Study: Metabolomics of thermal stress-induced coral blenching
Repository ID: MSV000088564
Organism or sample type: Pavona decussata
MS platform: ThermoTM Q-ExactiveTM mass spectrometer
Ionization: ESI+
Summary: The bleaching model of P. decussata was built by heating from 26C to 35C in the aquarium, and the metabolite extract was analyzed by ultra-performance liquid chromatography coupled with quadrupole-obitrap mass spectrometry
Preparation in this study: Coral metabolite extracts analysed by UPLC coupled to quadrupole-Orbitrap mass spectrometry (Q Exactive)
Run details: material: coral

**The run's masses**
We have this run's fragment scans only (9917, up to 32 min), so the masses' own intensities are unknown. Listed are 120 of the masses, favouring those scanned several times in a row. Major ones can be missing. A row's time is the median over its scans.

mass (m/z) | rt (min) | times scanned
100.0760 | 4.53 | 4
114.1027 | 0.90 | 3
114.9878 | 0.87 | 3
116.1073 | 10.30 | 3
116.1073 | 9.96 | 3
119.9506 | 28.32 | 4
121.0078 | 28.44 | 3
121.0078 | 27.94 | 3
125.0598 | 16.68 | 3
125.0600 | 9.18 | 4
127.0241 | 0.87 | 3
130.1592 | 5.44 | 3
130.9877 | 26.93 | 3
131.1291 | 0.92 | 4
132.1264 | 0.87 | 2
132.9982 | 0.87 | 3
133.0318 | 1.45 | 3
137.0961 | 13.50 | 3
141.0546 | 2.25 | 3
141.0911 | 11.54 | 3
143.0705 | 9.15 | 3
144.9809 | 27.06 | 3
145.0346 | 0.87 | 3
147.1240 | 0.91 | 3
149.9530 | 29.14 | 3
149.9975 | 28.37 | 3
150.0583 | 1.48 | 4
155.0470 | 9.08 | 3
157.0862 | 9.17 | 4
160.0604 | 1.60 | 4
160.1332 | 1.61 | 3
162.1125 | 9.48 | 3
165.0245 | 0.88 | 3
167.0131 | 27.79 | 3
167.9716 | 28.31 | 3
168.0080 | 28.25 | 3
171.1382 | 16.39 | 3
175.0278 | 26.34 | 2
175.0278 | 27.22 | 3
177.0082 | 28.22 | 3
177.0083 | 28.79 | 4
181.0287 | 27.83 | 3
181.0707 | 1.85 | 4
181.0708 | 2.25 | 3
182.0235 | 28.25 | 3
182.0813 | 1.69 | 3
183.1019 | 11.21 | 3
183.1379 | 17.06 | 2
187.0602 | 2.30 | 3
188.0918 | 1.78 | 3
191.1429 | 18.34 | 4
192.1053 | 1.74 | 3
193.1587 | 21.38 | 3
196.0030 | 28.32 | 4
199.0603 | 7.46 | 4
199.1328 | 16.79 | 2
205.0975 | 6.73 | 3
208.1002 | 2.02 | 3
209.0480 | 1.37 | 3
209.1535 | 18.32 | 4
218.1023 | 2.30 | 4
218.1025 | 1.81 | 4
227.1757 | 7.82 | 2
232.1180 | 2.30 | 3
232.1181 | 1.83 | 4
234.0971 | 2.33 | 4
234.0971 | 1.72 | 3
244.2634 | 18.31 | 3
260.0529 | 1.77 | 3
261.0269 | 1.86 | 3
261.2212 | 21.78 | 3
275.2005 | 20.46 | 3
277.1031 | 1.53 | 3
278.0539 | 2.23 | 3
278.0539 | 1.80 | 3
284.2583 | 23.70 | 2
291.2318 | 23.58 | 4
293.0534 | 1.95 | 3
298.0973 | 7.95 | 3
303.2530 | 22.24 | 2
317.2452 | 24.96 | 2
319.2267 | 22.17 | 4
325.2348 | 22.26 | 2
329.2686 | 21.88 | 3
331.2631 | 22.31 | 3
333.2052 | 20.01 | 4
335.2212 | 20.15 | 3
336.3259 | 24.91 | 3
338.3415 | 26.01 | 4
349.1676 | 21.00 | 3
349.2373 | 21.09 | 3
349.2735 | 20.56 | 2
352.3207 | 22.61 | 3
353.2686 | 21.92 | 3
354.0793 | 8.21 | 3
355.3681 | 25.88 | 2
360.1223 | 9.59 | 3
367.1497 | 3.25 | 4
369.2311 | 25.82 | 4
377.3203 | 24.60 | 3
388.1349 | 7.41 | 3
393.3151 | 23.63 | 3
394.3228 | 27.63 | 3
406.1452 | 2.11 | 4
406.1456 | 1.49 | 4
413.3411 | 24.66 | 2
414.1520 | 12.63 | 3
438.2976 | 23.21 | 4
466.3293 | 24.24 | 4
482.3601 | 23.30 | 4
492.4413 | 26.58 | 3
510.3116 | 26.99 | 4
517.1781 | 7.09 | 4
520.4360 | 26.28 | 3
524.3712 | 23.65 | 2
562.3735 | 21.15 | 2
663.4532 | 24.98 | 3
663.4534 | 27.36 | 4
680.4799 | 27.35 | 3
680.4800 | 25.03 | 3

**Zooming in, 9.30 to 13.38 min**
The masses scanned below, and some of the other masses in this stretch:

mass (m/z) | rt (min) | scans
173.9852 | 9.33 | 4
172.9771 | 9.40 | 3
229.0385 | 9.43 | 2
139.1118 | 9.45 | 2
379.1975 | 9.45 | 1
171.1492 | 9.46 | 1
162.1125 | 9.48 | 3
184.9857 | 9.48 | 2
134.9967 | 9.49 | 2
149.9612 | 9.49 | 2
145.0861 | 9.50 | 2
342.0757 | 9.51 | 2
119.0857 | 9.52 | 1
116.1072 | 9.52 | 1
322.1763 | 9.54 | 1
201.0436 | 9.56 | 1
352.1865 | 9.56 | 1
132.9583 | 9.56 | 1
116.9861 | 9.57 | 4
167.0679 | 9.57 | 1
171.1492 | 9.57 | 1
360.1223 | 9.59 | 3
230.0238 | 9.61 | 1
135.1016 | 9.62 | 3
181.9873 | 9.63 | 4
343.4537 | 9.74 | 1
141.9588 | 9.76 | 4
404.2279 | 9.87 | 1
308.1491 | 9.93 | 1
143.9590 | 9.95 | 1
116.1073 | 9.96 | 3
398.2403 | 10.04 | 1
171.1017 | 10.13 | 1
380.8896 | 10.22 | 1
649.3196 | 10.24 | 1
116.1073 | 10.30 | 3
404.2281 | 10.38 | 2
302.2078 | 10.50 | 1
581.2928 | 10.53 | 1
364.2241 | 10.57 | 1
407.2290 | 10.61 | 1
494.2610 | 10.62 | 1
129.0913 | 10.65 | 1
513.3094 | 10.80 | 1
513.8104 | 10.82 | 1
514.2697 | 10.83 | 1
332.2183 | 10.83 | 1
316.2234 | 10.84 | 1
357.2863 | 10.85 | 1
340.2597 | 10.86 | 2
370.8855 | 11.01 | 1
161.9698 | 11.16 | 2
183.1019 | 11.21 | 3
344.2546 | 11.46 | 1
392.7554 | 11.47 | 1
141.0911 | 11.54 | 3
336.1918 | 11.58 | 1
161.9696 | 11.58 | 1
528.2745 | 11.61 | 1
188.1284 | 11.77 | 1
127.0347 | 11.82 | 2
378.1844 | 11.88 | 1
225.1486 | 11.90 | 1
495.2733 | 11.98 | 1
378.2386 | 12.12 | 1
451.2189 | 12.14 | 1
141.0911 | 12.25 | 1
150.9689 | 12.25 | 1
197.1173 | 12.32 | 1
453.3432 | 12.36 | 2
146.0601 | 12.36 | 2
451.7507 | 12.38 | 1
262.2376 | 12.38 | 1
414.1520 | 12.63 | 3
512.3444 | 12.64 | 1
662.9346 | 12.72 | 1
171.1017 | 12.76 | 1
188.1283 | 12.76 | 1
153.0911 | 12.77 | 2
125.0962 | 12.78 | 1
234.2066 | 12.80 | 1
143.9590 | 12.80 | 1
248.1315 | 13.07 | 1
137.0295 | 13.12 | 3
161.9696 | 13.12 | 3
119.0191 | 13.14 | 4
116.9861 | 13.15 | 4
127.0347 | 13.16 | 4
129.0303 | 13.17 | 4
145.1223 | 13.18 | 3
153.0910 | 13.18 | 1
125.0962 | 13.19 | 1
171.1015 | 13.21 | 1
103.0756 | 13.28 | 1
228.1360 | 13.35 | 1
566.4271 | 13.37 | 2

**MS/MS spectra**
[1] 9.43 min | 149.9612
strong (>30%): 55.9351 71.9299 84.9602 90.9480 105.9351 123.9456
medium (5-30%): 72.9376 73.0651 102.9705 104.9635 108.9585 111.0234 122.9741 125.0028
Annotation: Reads as inorganic or metal-containing ion.

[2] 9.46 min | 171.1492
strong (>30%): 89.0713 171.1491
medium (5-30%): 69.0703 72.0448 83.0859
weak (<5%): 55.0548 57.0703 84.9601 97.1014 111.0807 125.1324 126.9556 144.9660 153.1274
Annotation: Tentatively 3-Cyclohexyl-1,1-dimethylurea, CN(C)C(=O)NC1CCCCC1 (C9H18N2O, [M+H]+).
Possible structures for C9H18N2O [M+H]+ (probability): 3-Cyclohexyl-1,1-dimethylurea, CN(C)C(=O)NC1CCCCC1: 0.62 | none of these: 0.38
Peaks: 55.0548 = C4H7+ | 69.0703 = C5H9+ | 72.0448 = C3H6NO+ (loss of C6H13N) | 83.0859 = C6H11+ (loss of C3H8N2O) | 89.0713 = C3H9N2O+ (loss of C6H10) | 97.1014 = C7H13+ (loss of C2H6N2O) | 111.0807 = C7H11O+ (loss of C2H8N2) | 171.1491 = precursor

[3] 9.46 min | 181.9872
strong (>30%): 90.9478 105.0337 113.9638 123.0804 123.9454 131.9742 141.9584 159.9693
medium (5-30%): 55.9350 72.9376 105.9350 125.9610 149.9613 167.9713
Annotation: Reads as inorganic or metal-containing ion.

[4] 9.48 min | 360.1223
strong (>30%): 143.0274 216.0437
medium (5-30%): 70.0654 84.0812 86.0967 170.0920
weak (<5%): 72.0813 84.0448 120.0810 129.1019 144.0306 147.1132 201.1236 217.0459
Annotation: Fragments with one fitting formula: 86.0967 C5H12N+, 84.0812 C5H10N+, 70.0654 C4H8N+. Ranked ion formulas (unconfirmed): C14H22N3O6S+ 0.48.

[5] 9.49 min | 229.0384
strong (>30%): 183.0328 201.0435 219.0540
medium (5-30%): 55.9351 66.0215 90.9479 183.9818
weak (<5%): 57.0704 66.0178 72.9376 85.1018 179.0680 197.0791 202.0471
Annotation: Reads as iron adduct ion (FeC6H13N4O2+).

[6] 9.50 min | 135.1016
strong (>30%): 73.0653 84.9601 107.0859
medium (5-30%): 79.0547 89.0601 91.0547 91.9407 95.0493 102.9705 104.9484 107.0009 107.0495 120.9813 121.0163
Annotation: Composition C6H15O3+; not identified further. Some main peaks are unassigned, so the spectrum may be mixed.

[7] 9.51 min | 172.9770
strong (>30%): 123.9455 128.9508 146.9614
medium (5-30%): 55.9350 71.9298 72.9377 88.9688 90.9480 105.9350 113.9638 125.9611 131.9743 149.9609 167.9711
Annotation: Reads as inorganic or metal-containing ion.

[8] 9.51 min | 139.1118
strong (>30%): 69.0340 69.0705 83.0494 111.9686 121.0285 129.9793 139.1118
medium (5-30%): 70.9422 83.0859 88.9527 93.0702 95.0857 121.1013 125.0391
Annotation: Composition C9H15O+; not identified further.
Peaks: 69.0340 = C4H5O+ (loss of C5H10) | 69.0705 = C5H9+ (loss of C4H6O) | 83.0494 = C5H7O+ (loss of C4H8) | 83.0859 = C6H11+ (loss of C3H4O) | 93.0702 = C7H9+ (loss of C2H6O) | 95.0857 = C7H11+ (loss of C2H4O) | 121.1013 = C9H13+ (loss of H2O) | 139.1118 = precursor

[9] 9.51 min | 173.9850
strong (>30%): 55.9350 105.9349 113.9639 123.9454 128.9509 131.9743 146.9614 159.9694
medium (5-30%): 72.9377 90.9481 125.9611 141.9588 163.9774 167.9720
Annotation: Reads as inorganic or metal-containing ion.

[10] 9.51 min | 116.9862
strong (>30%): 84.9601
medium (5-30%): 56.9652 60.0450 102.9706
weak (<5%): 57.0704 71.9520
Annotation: Reads as inorganic or metal-containing ion.

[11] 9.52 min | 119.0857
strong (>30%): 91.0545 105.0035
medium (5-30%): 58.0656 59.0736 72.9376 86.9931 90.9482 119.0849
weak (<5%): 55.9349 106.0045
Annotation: Tentative composition C9H11+. Possibly formed in the source.
Peaks: 91.0545 = C7H7+ (loss of C2H4) | 119.0849 = precursor

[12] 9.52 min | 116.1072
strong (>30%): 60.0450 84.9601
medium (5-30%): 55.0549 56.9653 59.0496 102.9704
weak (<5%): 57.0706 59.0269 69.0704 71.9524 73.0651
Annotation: Tentative composition C6H14NO+. Some main peaks are unassigned, so the spectrum may be mixed.

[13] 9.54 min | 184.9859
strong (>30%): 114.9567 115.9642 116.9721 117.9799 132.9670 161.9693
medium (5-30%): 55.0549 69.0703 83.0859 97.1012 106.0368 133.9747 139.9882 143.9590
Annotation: Reads as inorganic or metal-containing ion.

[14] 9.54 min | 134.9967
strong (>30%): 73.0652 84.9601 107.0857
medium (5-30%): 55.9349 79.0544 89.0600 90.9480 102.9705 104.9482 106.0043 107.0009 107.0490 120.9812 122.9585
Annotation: Reads as metal adduct ion.

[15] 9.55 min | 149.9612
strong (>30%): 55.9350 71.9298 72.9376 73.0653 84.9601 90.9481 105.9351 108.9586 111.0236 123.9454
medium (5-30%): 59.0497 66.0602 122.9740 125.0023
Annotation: Reads as inorganic or metal-containing ion.

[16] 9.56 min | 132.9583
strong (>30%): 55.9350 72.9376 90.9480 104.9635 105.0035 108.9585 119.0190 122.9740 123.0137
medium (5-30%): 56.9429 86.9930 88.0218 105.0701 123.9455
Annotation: Reads as inorganic or metal-containing ion. A better scan would help confirm this.

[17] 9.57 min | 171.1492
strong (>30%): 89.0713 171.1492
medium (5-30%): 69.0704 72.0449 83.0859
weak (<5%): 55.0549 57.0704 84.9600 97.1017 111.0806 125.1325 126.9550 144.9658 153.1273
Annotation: Tentatively 3-Cyclohexyl-1,1-dimethylurea, CN(C)C(=O)NC1CCCCC1 (C9H18N2O, [M+H]+).
Possible structures for C9H18N2O [M+H]+ (probability): 3-Cyclohexyl-1,1-dimethylurea, CN(C)C(=O)NC1CCCCC1: 0.62 | none of these: 0.38
Peaks: 55.0549 = C4H7+ | 57.0704 = C4H9+ | 69.0704 = C5H9+ | 72.0449 = C3H6NO+ (loss of C6H13N) | 83.0859 = C6H11+ (loss of C3H8N2O) | 89.0713 = C3H9N2O+ (loss of C6H10) | 171.1492 = precursor

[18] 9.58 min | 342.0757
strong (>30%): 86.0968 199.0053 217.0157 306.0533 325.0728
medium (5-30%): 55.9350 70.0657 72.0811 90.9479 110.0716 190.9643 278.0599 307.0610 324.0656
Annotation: Reads as iron adduct ion (FeC15H21NO3Na+).

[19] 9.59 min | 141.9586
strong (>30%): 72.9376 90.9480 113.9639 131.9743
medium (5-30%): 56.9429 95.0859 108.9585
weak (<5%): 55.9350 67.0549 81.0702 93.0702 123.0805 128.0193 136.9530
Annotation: Reads as iron adduct ion (FeC3H4NO2+).

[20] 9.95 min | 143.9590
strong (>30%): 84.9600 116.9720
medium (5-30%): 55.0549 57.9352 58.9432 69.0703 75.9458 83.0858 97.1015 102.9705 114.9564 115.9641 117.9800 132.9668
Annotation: Reads as inorganic or metal-containing ion.

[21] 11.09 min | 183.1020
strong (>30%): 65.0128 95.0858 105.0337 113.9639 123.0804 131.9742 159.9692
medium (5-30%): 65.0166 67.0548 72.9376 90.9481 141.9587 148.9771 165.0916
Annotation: Composition C10H15O3+; not identified further. Some main peaks are unassigned, so the spectrum may be mixed.

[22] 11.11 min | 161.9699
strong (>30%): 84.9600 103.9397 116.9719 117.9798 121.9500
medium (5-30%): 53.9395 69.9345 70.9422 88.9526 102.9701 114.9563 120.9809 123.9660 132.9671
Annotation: Reads as inorganic or metal-containing ion.

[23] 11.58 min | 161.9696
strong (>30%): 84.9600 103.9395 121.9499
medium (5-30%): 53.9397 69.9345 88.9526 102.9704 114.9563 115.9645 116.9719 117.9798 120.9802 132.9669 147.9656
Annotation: Reads as inorganic or metal-containing ion.

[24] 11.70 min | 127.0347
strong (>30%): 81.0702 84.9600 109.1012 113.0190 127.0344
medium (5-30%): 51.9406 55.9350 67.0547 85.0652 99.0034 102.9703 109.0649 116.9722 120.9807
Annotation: Neutral losses: C2H4 to 99.0034. Fragments with one fitting formula: 67.0547 C5H7+.

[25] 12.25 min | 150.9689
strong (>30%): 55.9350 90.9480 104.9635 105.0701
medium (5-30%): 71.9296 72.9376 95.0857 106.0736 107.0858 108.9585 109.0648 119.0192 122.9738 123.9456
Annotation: Reads as inorganic or metal-containing ion.

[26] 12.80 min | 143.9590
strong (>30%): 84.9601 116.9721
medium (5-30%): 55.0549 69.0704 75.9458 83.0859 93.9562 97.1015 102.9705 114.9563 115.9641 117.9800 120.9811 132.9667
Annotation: Reads as inorganic or metal-containing ion.

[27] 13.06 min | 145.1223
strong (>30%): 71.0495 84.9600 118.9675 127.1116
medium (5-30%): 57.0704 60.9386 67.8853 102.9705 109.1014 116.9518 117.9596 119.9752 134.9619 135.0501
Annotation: Likely formula C8H16O2 ([M+H]+, ion C8H17O2+). Some main peaks are unassigned, so the spectrum may be mixed.

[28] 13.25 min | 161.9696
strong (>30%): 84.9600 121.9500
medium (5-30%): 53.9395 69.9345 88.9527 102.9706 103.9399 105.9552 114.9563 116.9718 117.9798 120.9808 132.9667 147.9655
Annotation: Reads as inorganic or metal-containing ion.

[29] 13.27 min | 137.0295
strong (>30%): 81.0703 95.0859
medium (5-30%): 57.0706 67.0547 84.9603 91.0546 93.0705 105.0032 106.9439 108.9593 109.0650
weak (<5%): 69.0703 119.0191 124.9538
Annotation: Fragments with one fitting formula: 91.0546 C7H7+.

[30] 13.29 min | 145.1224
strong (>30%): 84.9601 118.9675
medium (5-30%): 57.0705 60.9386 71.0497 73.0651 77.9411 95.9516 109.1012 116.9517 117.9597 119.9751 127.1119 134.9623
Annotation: Likely formula C8H16O2 ([M+H]+, ion C8H17O2+). Some main peaks are unassigned, so the spectrum may be mixed.

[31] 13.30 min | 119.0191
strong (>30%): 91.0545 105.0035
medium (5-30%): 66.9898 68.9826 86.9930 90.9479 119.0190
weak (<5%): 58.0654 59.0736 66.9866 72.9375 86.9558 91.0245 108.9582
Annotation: Reads as magnesium adduct ion (MgC2H7O4+).

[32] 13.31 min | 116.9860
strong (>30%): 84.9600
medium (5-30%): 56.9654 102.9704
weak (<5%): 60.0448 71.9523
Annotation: Reads as inorganic or metal-containing ion.

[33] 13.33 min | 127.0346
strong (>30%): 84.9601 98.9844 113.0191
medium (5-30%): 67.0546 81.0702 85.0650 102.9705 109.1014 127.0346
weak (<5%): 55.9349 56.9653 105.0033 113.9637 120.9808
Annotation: Fragments with one fitting formula: 67.0546 C5H7+.

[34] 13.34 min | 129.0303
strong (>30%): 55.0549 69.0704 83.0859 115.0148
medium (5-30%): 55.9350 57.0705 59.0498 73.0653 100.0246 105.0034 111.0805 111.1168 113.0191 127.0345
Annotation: Unknown.

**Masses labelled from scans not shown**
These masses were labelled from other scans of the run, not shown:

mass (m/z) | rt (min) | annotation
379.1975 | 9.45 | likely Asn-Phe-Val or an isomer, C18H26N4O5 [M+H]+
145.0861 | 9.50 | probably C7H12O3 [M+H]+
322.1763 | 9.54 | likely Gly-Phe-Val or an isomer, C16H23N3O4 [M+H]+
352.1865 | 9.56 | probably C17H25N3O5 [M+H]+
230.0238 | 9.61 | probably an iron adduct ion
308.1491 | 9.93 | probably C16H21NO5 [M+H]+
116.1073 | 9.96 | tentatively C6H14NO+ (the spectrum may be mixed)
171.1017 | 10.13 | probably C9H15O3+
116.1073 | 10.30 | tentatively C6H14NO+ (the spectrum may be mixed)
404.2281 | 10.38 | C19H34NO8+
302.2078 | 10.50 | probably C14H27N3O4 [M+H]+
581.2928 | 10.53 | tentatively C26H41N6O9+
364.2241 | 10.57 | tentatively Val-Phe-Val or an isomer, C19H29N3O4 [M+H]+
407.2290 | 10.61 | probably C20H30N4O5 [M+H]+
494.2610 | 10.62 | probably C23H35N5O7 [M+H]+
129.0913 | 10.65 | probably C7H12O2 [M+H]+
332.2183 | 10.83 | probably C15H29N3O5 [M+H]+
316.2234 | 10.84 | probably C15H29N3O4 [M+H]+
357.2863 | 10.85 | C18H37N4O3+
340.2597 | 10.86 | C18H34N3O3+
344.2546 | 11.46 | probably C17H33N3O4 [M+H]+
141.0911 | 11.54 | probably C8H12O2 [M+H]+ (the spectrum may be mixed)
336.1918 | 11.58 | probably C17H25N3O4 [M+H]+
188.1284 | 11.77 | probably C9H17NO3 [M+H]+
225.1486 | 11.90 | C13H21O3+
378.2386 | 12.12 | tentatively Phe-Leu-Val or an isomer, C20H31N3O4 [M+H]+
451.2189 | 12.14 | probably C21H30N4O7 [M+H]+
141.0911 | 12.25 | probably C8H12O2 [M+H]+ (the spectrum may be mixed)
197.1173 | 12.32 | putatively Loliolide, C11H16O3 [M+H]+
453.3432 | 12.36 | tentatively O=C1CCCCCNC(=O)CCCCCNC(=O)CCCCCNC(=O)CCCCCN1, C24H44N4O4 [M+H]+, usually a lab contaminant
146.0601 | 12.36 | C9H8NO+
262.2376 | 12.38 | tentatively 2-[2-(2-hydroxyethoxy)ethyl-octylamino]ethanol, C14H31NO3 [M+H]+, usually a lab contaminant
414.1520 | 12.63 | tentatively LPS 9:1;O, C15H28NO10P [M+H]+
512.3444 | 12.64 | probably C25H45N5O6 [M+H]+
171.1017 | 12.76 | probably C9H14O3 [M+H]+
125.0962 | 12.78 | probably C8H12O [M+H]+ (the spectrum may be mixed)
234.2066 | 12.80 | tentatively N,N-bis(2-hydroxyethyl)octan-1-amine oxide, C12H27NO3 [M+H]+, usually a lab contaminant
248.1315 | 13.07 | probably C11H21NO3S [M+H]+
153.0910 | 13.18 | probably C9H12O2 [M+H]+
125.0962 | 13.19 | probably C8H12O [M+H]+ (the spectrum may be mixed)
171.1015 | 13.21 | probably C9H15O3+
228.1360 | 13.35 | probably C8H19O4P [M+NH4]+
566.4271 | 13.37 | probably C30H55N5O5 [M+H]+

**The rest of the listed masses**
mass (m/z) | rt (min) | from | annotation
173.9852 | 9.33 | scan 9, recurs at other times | probably an inorganic or metal-containing ion (perhaps background, or a peak's tail)
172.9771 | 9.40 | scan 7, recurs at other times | probably an inorganic or metal-containing ion (perhaps background, or a peak's tail)
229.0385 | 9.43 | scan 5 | probably an iron adduct ion
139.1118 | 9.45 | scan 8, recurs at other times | C9H15O+ (perhaps background, or a peak's tail)
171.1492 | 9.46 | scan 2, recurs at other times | tentatively 3-Cyclohexyl-1,1-dimethylurea, C9H18N2O [M+H]+ (perhaps background, or a peak's tail)
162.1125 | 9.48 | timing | probably [M+NH4]+ of the molecule that gives 145.0861 (C7H12O3)
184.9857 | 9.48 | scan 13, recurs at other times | probably an inorganic or metal-containing ion (perhaps background, or a peak's tail)
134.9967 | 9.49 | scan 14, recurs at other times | probably a metal adduct ion (perhaps background, or a peak's tail)
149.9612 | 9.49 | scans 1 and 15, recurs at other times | probably an inorganic or metal-containing ion (perhaps background, or a peak's tail)
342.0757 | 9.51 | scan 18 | probably an iron adduct ion
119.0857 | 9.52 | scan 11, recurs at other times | tentatively C9H11+ (perhaps background, or a peak's tail)
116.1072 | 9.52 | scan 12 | tentatively C6H14NO+ (the spectrum may be mixed)
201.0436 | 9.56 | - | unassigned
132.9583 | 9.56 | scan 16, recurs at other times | probably an inorganic or metal-containing ion (perhaps background, or a peak's tail)
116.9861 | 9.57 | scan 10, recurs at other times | probably an inorganic or metal-containing ion (perhaps background, or a peak's tail)
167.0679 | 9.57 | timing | probably [M+Na]+ of the molecule that gives 145.0861 (C7H12O3)
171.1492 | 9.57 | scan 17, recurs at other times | tentatively 3-Cyclohexyl-1,1-dimethylurea, C9H18N2O [M+H]+ (perhaps background, or a peak's tail)
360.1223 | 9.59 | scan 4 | unassigned
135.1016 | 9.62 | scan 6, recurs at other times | probably C6H15O3+ (the spectrum may be mixed) (perhaps background, or a peak's tail)
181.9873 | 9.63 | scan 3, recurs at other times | probably an inorganic or metal-containing ion (perhaps background, or a peak's tail)
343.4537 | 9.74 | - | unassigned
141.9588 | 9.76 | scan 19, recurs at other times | probably an iron adduct ion (perhaps background, or a peak's tail)
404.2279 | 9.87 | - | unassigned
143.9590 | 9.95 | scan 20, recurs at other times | probably an inorganic or metal-containing ion (perhaps background, or a peak's tail)
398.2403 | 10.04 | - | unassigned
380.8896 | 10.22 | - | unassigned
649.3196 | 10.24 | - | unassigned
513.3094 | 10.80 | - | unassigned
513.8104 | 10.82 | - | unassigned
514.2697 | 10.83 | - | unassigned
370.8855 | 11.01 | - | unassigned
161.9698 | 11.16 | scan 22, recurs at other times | probably an inorganic or metal-containing ion (perhaps background, or a peak's tail)
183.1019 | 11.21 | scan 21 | probably C10H15O3+ (the spectrum may be mixed)
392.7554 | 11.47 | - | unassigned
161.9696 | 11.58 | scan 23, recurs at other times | probably an inorganic or metal-containing ion (perhaps background, or a peak's tail)
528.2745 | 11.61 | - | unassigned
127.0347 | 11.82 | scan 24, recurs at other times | unassigned (perhaps background, or a peak's tail)
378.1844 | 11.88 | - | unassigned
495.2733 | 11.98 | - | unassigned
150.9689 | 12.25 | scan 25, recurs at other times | probably an inorganic or metal-containing ion (perhaps background, or a peak's tail)
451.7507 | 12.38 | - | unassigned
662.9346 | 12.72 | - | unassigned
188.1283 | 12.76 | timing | probably [M+NH4]+ of the molecule that gives 171.1017 (C9H14O3)
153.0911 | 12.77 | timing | probably [M+H-H2O]+ of the molecule that gives 171.1017 (C9H14O3)
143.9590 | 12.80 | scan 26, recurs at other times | probably an inorganic or metal-containing ion (perhaps background, or a peak's tail)
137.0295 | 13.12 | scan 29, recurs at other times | unassigned (perhaps background, or a peak's tail)
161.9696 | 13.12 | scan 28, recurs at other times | probably an inorganic or metal-containing ion (perhaps background, or a peak's tail)
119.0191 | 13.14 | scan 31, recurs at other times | probably a magnesium adduct ion (perhaps background, or a peak's tail)
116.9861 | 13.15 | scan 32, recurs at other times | probably an inorganic or metal-containing ion (perhaps background, or a peak's tail)
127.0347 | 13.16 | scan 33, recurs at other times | unassigned (perhaps background, or a peak's tail)
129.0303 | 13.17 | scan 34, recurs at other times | unassigned (perhaps background, or a peak's tail)
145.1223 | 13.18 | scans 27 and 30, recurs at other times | probably C8H16O2 [M+H]+ (the spectrum may be mixed) (perhaps background, or a peak's tail)
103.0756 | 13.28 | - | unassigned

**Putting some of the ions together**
- At 9.50 min, 3 masses probably come from one molecule, C7H12O3: 145.0861 [M+H]+, 167.0679 [M+Na]+ and 162.1125 [M+NH4]+.
- At 12.76 min, 3 masses probably come from one molecule, C9H14O3: 171.1017 [M+H]+, 188.1283 [M+NH4]+ and 153.0911 [M+H-H2O]+.